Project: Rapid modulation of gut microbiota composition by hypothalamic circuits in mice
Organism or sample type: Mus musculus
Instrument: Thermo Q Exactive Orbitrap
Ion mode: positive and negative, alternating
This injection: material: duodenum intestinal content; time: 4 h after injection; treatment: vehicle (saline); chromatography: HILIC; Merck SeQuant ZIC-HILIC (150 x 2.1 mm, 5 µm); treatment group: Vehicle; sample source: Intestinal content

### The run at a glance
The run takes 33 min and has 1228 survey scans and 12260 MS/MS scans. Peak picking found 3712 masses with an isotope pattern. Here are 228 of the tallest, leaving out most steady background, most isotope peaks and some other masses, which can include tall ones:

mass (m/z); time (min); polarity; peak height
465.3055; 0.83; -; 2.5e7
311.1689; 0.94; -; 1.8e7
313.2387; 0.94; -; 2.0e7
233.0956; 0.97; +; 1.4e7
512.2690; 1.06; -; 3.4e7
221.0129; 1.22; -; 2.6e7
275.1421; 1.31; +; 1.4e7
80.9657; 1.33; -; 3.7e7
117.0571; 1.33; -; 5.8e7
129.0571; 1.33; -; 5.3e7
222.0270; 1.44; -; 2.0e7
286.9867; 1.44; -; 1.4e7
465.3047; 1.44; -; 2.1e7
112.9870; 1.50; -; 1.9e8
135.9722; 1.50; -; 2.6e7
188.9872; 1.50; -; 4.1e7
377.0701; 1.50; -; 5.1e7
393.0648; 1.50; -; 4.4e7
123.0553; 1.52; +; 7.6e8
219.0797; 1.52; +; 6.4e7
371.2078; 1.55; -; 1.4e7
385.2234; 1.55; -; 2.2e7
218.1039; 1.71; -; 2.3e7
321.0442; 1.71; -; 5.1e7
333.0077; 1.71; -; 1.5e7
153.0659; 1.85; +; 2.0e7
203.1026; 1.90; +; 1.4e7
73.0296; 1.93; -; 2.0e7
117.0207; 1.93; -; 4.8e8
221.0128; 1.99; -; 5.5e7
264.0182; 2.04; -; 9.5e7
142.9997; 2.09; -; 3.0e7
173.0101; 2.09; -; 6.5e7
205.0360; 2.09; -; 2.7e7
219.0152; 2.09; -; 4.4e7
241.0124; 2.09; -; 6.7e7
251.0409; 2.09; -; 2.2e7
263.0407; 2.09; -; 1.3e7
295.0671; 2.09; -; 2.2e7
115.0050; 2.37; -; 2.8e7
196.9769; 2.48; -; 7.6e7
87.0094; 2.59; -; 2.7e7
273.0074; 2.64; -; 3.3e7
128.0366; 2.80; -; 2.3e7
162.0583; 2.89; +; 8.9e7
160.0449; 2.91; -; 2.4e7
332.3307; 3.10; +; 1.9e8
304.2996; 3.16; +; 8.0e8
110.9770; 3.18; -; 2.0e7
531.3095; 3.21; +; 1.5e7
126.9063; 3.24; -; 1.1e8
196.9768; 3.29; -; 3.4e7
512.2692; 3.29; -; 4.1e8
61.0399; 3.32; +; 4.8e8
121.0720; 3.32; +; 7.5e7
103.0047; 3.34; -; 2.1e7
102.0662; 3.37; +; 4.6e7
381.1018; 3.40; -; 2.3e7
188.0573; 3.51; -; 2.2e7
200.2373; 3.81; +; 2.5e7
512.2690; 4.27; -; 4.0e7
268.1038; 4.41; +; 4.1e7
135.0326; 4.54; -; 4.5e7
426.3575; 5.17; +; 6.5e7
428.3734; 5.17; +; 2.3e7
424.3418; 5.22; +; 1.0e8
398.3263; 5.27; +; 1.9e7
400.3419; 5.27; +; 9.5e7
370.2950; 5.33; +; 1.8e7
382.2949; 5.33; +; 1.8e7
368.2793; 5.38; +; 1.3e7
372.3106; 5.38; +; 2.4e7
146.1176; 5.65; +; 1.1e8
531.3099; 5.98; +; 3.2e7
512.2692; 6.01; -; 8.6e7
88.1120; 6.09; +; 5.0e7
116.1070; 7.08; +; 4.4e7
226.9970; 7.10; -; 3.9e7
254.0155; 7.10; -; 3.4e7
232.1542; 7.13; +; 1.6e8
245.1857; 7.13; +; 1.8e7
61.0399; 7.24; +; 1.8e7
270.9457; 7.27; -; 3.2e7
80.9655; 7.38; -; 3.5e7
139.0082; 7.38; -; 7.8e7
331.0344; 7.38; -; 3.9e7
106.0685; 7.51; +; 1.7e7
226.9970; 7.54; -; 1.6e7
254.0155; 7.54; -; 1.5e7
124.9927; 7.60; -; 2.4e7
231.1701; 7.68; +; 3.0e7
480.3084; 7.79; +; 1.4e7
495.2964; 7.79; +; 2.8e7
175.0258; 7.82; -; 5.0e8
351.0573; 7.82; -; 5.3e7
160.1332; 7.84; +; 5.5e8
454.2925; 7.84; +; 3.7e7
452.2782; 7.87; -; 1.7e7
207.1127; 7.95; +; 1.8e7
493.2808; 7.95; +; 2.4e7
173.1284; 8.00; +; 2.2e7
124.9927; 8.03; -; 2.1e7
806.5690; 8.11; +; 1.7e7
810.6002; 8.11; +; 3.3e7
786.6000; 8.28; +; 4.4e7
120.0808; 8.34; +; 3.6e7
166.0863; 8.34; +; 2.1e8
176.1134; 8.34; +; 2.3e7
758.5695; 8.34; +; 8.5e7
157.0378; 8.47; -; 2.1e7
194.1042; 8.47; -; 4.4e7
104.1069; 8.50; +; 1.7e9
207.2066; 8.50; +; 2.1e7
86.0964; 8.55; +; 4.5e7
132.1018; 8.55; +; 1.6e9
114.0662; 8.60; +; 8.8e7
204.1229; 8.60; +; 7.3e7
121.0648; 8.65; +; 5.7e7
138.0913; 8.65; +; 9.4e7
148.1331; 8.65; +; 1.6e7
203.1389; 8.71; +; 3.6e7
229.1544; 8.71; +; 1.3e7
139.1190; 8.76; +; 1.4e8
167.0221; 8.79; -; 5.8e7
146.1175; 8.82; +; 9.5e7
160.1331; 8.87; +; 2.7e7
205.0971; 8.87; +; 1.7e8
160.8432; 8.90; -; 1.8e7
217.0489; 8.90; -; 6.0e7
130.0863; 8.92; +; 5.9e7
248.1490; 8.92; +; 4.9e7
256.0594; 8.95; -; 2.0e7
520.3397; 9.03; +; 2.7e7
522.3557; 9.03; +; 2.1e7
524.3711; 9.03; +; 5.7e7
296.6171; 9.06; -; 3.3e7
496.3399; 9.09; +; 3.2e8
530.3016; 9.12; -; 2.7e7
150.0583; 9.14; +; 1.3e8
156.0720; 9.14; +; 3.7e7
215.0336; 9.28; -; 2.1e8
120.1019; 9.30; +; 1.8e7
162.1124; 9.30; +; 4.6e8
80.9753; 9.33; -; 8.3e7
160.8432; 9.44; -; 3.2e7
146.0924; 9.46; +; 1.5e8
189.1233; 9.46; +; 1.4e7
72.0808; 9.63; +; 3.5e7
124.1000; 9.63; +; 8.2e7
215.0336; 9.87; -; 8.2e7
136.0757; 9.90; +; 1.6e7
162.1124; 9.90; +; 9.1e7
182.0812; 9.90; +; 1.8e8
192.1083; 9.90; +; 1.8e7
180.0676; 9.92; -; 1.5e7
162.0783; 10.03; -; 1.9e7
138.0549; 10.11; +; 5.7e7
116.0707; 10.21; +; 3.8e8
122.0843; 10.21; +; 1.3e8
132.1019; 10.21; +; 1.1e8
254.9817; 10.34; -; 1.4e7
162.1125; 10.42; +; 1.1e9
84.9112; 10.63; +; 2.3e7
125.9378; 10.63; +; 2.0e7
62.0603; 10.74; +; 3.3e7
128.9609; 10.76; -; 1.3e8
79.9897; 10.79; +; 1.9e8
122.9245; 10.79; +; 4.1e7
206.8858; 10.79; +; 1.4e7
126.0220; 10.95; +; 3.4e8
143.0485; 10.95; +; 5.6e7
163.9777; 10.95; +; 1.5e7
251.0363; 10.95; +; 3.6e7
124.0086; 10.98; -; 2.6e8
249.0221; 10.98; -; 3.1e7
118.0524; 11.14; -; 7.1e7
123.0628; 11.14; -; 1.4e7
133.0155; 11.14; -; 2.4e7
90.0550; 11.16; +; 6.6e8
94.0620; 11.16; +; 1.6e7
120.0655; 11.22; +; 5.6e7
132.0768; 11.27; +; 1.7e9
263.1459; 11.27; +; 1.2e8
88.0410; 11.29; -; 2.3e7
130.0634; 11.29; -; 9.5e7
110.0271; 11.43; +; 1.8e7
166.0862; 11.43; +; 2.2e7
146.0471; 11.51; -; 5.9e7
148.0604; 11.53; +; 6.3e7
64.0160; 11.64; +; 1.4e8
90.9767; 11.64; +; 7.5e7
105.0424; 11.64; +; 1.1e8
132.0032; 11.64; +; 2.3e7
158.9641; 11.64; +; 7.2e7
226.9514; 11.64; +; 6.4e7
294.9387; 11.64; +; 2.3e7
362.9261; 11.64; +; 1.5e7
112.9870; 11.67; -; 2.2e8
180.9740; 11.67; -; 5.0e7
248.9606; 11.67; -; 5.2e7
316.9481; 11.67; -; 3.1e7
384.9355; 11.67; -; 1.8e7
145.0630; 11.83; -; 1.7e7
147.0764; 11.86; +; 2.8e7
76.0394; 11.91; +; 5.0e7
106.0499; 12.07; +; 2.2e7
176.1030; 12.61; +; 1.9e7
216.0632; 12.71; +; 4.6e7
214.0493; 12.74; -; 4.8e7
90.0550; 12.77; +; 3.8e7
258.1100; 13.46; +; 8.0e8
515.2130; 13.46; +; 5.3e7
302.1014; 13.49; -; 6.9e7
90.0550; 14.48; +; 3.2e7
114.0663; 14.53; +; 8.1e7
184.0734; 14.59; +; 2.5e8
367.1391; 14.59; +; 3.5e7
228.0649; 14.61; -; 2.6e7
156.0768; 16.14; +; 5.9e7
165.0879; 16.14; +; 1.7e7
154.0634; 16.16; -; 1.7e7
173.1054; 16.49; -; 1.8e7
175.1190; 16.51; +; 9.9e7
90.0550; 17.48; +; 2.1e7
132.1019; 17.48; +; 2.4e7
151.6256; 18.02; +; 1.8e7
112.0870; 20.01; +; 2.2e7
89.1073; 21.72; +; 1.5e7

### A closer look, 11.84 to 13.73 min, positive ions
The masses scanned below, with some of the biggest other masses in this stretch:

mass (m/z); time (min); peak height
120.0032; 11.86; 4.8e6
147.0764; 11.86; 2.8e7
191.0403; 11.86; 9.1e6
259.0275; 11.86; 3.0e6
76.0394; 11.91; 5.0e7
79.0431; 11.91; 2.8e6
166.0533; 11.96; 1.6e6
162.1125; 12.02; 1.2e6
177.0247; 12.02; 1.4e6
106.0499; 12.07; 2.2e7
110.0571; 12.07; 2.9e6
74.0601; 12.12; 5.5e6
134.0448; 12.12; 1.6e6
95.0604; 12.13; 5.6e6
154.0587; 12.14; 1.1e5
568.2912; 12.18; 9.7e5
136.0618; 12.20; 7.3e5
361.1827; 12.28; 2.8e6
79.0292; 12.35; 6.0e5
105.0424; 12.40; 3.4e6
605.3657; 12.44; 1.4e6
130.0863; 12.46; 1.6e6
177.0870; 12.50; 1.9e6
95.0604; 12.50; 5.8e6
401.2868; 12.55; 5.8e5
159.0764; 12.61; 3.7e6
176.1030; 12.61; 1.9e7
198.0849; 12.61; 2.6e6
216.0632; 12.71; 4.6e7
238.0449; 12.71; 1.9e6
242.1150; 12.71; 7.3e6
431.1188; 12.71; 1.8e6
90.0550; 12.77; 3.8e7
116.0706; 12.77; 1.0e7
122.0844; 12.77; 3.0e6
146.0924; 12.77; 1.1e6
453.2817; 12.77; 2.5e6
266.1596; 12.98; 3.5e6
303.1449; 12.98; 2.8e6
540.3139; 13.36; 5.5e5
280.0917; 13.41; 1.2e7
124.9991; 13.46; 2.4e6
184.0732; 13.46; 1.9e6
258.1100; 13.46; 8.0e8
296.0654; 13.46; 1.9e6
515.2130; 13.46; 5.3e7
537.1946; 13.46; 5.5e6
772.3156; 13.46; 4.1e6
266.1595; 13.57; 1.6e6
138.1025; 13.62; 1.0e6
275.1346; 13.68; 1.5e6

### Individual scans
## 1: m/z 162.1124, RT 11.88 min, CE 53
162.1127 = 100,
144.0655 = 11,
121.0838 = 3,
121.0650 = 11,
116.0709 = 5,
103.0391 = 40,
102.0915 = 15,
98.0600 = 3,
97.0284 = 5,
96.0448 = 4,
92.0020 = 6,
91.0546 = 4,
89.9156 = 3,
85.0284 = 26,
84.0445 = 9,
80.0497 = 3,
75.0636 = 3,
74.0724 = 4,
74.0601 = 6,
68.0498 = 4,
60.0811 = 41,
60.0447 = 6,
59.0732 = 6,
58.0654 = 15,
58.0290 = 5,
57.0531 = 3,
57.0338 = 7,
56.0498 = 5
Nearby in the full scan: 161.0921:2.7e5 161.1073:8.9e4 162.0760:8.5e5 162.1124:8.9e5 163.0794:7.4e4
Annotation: Ion formula C7H16NO3+; adduct and structure open. This scan alone may not settle the call.
Assigned peaks: m/z 56.0498 C3H6N+ | m/z 57.0338 C3H5O+ | m/z 58.0290 C2H4NO+ | m/z 58.0654 C3H8N+ | m/z 60.0447 C2H6NO+ | m/z 60.0811 C3H10N+ | m/z 68.0498 C4H6N+ | m/z 74.0601 C3H8NO+ (loss of C4H8O2) | m/z 80.0497 C5H6N+ | m/z 84.0445 C4H6NO+ | m/z 85.0284 C4H5O2+ | m/z 91.0546 C7H7+ | m/z 96.0448 C5H6NO+ | m/z 98.0600 C5H8NO+ | m/z 102.0915 C5H12NO+ (loss of C2H4O2) | m/z 103.0391 C4H7O3+ (loss of C3H9N) | m/z 116.0709 C5H10NO2+ (loss of C2H6O) | m/z 162.1127 C7H16NO3+ precursor

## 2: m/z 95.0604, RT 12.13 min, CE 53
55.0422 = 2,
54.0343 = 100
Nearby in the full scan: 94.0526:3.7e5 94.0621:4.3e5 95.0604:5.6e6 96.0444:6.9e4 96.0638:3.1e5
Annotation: Ion formula C5H7N2+; adduct and structure open.
Assigned peaks: m/z 54.0343 C3H4N+ (loss of C2H3N)

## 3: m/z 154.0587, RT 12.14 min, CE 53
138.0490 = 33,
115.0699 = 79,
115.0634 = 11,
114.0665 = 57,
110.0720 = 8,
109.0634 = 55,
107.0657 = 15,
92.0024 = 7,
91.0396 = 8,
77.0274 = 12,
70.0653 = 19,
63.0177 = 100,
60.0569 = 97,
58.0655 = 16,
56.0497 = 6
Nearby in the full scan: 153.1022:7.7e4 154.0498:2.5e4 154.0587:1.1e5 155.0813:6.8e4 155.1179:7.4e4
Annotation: Tentative composition C4H9N3NaO2+. The spectrum may be mixed.

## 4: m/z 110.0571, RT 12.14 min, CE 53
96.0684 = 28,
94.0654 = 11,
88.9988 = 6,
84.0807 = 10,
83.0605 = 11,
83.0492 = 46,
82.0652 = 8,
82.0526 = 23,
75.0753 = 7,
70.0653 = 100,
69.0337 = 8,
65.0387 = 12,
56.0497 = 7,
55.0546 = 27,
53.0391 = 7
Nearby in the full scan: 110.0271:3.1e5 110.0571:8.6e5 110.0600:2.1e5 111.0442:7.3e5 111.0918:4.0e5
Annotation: Small ions: 70.0653 C4H8N+, 56.0497 C3H6N+, 55.0546 C4H7+. Possible markers: 70.0653 (proline immonium). No formula scored well. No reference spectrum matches.

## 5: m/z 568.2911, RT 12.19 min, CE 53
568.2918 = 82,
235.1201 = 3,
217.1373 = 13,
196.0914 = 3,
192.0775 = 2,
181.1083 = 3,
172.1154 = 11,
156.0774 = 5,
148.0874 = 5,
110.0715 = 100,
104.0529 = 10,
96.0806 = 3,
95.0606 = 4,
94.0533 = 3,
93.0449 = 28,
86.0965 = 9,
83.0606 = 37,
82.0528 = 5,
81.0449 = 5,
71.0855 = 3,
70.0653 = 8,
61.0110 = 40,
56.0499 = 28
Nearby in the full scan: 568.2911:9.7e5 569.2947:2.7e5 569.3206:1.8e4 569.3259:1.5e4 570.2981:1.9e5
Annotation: Ranked ion formulas (unconfirmed): C31H40F2N5OS+, score 0.59. Top candidate: [M+H]+ of C31H39F2N5OS. Assuming C31H40F2N5OS+: fragment formulas: 217.1373 C10H21N2OS+, 172.1154 C9H18NS+, 110.0715 C5H8N3+, 104.0529 C4H10NS+, 93.0449 C5H5N2+, 86.0965 C5H12N+, 83.0606 C4H7N2+, 81.0449 C4H5N2+, 70.0653 C4H8N+, 61.0110 C2H5S+, 56.0499 C3H6N+. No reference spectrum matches.

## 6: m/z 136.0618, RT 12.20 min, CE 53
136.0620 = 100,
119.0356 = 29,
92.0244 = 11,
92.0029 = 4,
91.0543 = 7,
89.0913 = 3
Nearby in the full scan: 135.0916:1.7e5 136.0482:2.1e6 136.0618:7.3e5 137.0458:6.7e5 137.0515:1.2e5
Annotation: Ion formula C5H6N5+; adduct and structure open.
Assigned peaks: m/z 92.0244 C4H2N3+ (loss of CH4N2) | m/z 119.0356 C5H3N4+ (loss of NH3) | m/z 136.0620 C5H6N5+ precursor

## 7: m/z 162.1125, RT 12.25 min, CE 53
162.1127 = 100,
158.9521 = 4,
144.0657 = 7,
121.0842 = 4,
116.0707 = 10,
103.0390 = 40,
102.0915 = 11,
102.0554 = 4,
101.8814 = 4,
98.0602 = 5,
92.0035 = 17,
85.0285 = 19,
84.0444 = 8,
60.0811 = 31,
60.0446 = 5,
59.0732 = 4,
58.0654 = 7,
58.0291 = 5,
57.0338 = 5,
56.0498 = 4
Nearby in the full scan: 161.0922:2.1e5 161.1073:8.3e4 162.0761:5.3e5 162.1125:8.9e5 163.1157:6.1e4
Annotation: Ion formula C7H16NO3+; adduct and structure open.
Assigned peaks: m/z 56.0498 C3H6N+ | m/z 57.0338 C3H5O+ | m/z 58.0291 C2H4NO+ | m/z 58.0654 C3H8N+ | m/z 60.0446 C2H6NO+ | m/z 60.0811 C3H10N+ | m/z 84.0444 C4H6NO+ | m/z 85.0285 C4H5O2+ | m/z 98.0602 C5H8NO+ | m/z 102.0554 C4H8NO2+ (loss of C3H8O) | m/z 102.0915 C5H12NO+ (loss of C2H4O2) | m/z 103.0390 C4H7O3+ (loss of C3H9N) | m/z 116.0707 C5H10NO2+ (loss of C2H6O) | m/z 162.1127 C7H16NO3+ precursor

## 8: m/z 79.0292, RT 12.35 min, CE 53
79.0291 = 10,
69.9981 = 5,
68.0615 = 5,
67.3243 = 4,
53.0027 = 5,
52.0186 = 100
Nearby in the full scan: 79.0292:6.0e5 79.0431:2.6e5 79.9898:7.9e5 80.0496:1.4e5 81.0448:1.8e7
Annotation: C4H3N2+; most likely C4H2N2 as [M+H]+. No structure assigned.
Assigned peaks: m/z 52.0186 C3H2N+ (loss of HCN) | m/z 79.0291 C4H3N2+ precursor

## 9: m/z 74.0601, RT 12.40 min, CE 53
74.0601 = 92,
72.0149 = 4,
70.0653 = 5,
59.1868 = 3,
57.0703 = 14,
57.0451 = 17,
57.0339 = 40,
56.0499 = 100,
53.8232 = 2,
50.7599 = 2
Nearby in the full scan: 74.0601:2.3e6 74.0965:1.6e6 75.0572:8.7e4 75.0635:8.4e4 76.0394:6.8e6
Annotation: Ion formula C3H8NO+; adduct and structure open. Possibly formed in the source.
Assigned peaks: m/z 56.0499 C3H6N+ (loss of H2O) | m/z 57.0339 C3H5O+ (loss of NH3) | m/z 74.0601 C3H8NO+ precursor

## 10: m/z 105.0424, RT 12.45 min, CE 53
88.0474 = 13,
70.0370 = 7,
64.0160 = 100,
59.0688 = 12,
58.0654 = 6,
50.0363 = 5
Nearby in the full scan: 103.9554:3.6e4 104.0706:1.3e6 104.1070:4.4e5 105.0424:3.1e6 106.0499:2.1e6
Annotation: Ion formula C4H6N2Na+; adduct and structure open. Another ion of the same compound would help confirm this.
Assigned peaks: m/z 64.0160 C2H3NNa+ (loss of C2H3N)

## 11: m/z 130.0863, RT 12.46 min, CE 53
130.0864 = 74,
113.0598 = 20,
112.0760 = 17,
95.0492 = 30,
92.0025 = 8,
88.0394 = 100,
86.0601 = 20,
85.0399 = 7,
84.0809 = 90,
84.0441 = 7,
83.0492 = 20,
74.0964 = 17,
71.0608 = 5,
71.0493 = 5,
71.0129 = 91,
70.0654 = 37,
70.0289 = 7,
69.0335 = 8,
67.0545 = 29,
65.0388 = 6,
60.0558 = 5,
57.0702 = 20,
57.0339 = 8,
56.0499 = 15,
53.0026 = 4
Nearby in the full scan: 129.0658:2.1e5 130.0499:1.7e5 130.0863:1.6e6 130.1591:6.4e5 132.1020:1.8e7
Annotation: C6H12NO2+; most likely C6H11NO2 as [M+H]+. No structure assigned.
Assigned peaks: m/z 53.0026 C3HO+ | m/z 56.0499 C3H6N+ (loss of C3H6O2) | m/z 57.0339 C3H5O+ (loss of C3H7NO) | m/z 57.0702 C4H9+ (loss of C2H3NO2) | m/z 65.0388 C5H5+ | m/z 67.0545 C5H7+ (loss of CH5NO2) | m/z 69.0335 C4H5O+ (loss of C2H7NO) | m/z 70.0289 C3H4NO+ (loss of C3H8O) | m/z 70.0654 C4H8N+ (loss of C2H4O2) | m/z 71.0129 C3H3O2+ (loss of C3H9N) | m/z 71.0493 C4H7O+ (loss of C2H5NO) | m/z 74.0964 C4H12N+ (loss of C2O2) | m/z 83.0492 C5H7O+ (loss of CH5NO) | m/z 84.0441 C4H6NO+ (loss of C2H6O) | m/z 84.0809 C5H10N+ (loss of CH2O2) | m/z 86.0601 C4H8NO+ (loss of C2H4O) | m/z 88.0394 C3H6NO2+ (loss of C3H6) | m/z 95.0492 C6H7O+ (loss of H2O + NH3) | m/z 112.0760 C6H10NO+ (loss of H2O) | m/z 113.0598 C6H9O2+ (loss of NH3) | m/z 130.0864 C6H12NO2+ precursor

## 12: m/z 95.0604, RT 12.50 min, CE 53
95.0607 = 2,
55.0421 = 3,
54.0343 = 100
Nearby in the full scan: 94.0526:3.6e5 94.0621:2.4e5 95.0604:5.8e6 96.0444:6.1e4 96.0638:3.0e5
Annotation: Ion formula C5H7N2+; adduct and structure open.
Assigned peaks: m/z 54.0343 C3H4N+ (loss of C2H3N) | m/z 95.0607 C5H7N2+ precursor

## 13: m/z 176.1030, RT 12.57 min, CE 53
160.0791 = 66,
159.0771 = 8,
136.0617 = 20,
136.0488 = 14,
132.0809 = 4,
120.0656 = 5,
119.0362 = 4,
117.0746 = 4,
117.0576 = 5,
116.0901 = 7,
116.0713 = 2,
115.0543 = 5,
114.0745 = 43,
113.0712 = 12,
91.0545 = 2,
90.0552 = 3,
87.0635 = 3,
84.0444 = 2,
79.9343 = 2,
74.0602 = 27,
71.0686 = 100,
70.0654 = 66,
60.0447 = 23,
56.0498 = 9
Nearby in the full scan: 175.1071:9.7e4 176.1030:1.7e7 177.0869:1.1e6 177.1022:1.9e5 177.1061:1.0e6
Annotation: Ion formula C6H14N3O3+; adduct and structure open. Some main peaks are unassigned, so the spectrum may be mixed.

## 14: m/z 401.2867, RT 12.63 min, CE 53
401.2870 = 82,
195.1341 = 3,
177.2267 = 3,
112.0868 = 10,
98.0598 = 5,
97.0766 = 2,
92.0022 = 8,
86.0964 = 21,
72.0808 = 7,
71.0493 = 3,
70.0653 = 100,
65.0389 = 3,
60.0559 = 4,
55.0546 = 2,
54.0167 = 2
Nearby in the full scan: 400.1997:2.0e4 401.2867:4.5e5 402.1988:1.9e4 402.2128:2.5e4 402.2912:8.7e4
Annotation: C18H37N6O4+; most likely C18H36N6O4 as [M+H]+. No structure assigned. Likely class: Polypeptides.
Assigned peaks: m/z 70.0653 C4H8N+ | m/z 72.0808 C4H10N+ | m/z 86.0964 C5H12N+ | m/z 98.0598 C5H8NO+ | m/z 112.0868 C5H10N3+ | m/z 401.2870 C18H37N6O4+ precursor

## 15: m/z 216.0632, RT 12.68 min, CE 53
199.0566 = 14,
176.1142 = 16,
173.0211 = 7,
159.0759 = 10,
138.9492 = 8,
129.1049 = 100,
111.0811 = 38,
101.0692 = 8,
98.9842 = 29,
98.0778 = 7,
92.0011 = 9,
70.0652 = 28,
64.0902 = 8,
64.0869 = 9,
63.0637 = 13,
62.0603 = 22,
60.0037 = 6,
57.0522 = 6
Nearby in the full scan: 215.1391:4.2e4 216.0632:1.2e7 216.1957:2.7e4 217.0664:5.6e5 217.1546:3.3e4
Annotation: Tentative composition C5H15NO6P+. Some main peaks are unassigned, so the spectrum may be mixed.

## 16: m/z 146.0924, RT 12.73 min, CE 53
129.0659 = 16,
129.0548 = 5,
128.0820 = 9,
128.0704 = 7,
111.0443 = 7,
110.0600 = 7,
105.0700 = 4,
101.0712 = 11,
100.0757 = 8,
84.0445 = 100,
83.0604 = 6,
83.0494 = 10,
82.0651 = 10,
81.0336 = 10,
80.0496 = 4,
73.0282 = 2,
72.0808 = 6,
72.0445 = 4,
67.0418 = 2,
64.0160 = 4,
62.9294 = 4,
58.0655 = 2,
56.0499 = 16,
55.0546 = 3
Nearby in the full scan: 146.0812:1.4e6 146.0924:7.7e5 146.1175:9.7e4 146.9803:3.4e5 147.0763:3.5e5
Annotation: [M+H]+ of C5H11N3O2; best candidate, uncertain: Glutamamide, NC(=O)CCC(N)C(N)=O. The spectrum may be mixed.
Candidates for C5H11N3O2 [M+H]+, with the chance of each: 0.63 Glutamamide, NC(=O)CCC(N)C(N)=O | 0.37 other
Assigned peaks: m/z 56.0499 C3H6N+ (loss of C2H6N2O2) | m/z 72.0445 C3H6NO+ (loss of C2H6N2O) | m/z 72.0808 C4H10N+ (loss of CH2N2O2) | m/z 83.0604 C4H7N2+ (loss of CH5NO2) | m/z 84.0445 C4H6NO+ (loss of CH6N2O) | m/z 101.0712 C4H9N2O+ (loss of CH3NO) | m/z 128.0820 C5H10N3O+ (loss of H2O) | m/z 129.0659 C5H9N2O2+ (loss of NH3)

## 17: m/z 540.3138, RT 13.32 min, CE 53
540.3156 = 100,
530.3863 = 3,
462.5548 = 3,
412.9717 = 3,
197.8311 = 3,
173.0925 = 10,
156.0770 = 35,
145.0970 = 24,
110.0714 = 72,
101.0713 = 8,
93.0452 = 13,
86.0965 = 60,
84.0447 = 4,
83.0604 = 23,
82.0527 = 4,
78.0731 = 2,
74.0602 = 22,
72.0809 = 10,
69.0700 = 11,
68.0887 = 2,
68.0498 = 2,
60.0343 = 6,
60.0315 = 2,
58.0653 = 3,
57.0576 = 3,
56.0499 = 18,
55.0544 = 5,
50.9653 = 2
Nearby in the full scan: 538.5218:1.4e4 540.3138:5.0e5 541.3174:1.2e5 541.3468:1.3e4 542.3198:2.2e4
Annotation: Small ions: 173.0925 C7H13N2O3+, 156.0770 C6H10N3O2+, 145.0970 C6H13N2O2+, 110.0714 C5H8N3+, 101.0713 C4H9N2O+, 93.0452 C5H5N2+, 86.0965 C5H12N+, 84.0447 C4H6NO+, 83.0604 C4H7N2+, 74.0602 C3H8NO+, 72.0809 C4H10N+, 69.0700 C5H9+, 56.0499 C3H6N+, 55.0544 C4H7+. Possible markers: 110.0714 (histidine immonium), 86.0965 (leucine or isoleucine immonium). No formula scored well. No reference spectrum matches.

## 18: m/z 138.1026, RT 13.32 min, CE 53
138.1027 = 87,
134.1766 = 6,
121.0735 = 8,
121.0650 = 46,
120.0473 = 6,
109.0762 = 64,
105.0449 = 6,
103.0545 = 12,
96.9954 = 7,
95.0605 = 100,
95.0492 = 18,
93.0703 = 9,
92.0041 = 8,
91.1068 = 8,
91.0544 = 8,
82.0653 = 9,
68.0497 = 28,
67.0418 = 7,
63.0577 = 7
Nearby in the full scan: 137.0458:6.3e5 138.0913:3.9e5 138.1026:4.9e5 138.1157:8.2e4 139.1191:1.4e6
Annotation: C7H12N3+; most likely C7H11N3 as [M+H]+. No structure assigned. The spectrum may be mixed.
Candidates for C7H11N3 [M+H]+, with the chance of each: 0.24 5-methyl-3,4,6,7-tetrahydroimidazo[4,5-c]pyridine, CN1CCc2nc[nH]c2C1 | 0.05 5-methyl-1,4,6,7-tetrahydropyrazolo[4,5-c]pyridine, CN1CCc2[nH]ncc2C1 | 0.71 other
Assigned peaks: m/z 68.0497 C4H6N+ (loss of C3H6N2) | m/z 82.0653 C5H8N+ (loss of C2H4N2) | m/z 95.0605 C5H7N2+ (loss of C2H5N) | m/z 109.0762 C6H9N2+ (loss of CH3N) | m/z 138.1027 C7H12N3+ precursor

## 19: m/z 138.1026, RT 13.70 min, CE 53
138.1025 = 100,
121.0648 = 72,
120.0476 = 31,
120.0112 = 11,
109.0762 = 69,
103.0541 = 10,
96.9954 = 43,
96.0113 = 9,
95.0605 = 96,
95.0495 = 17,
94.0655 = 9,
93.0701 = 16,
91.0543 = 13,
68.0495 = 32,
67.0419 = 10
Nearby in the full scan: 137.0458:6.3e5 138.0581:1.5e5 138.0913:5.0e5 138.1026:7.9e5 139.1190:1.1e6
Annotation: C7H12N3+; most likely C7H11N3 as [M+H]+. No structure assigned. The spectrum may be mixed.

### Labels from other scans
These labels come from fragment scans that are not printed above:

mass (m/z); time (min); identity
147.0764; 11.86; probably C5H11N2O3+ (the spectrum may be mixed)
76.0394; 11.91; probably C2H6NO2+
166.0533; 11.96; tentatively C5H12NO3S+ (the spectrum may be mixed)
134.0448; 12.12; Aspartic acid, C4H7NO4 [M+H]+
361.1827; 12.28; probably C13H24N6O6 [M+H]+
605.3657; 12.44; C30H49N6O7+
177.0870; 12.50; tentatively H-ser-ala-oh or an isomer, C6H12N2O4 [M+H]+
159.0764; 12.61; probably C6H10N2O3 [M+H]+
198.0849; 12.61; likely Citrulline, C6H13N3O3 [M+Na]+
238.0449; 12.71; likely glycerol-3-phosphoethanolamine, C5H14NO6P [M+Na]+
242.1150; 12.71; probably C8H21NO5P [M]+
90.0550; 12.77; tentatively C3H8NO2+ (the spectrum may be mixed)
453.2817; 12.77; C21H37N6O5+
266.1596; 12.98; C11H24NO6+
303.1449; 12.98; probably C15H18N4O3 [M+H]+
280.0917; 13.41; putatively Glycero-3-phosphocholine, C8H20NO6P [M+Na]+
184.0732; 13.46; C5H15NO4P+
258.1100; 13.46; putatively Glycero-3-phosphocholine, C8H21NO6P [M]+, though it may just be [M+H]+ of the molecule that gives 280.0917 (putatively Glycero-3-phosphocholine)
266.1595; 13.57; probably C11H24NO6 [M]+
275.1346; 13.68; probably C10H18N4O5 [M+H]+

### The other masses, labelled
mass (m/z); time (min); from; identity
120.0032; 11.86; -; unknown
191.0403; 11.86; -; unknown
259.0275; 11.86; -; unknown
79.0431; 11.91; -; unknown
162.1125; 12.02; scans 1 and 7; probably C7H16NO3+
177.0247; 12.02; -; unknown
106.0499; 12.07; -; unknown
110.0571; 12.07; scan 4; unknown
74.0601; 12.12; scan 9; C3H8NO+
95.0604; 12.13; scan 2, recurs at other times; C5H7N2+ (perhaps background, or a peak's tail)
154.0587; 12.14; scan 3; tentatively C4H9N3NaO2+ (the spectrum may be mixed)
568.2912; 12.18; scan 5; unknown
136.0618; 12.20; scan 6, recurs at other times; C5H6N5+ (perhaps background, or a peak's tail)
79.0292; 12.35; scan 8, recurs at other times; probably C4H2N2 [M+H]+ (perhaps background, or a peak's tail)
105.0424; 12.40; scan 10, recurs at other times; probably C4H6N2Na+ (perhaps background, or a peak's tail)
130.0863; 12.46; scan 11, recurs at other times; probably C6H11NO2 [M+H]+ (perhaps background, or a peak's tail)
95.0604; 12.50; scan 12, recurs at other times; C5H7N2+ (perhaps background, or a peak's tail)
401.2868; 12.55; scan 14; probably C18H36N6O4 [M+H]+
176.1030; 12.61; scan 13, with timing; probably [M+H]+ of the molecule that gives 198.0849 (likely Citrulline)
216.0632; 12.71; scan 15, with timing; probably [M+H]+ of the molecule that gives 238.0449 (likely glycerol-3-phosphoethanolamine)
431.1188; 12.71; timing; probably [2M+H]+ of the molecule that gives 238.0449 (likely glycerol-3-phosphoethanolamine)
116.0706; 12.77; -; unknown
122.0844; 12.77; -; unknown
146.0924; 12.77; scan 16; tentatively Glutamamide, C5H11N3O2 [M+H]+ (the spectrum may be mixed)
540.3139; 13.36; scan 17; unknown
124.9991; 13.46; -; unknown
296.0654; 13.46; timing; probably [M+K]+ of the molecule that gives 280.0917 (putatively Glycero-3-phosphocholine)
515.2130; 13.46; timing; probably [2M+H]+ of the molecule that gives 280.0917 (putatively Glycero-3-phosphocholine)
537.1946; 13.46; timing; probably [2M+Na]+ of the molecule that gives 280.0917 (putatively Glycero-3-phosphocholine)
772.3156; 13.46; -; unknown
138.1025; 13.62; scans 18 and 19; probably C7H11N3 [M+H]+ (the spectrum may be mixed)

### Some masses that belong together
- At 12.61 min, 2 masses probably come from one molecule, likely Citrulline (C6H13N3O3): 198.0849 [M+Na]+ and 176.1030 [M+H]+.
- At 12.71 min, 3 masses probably come from one molecule, likely glycerol-3-phosphoethanolamine (C5H14NO6P): 238.0449 [M+Na]+, 216.0632 [M+H]+ and 431.1188 [2M+H]+.
- At 13.41 min, 4 masses probably come from one molecule, putatively Glycero-3-phosphocholine (C8H20NO6P): 280.0917 [M+Na]+, 296.0654 [M+K]+, 515.2130 [2M+H]+ and 537.1946 [2M+Na]+.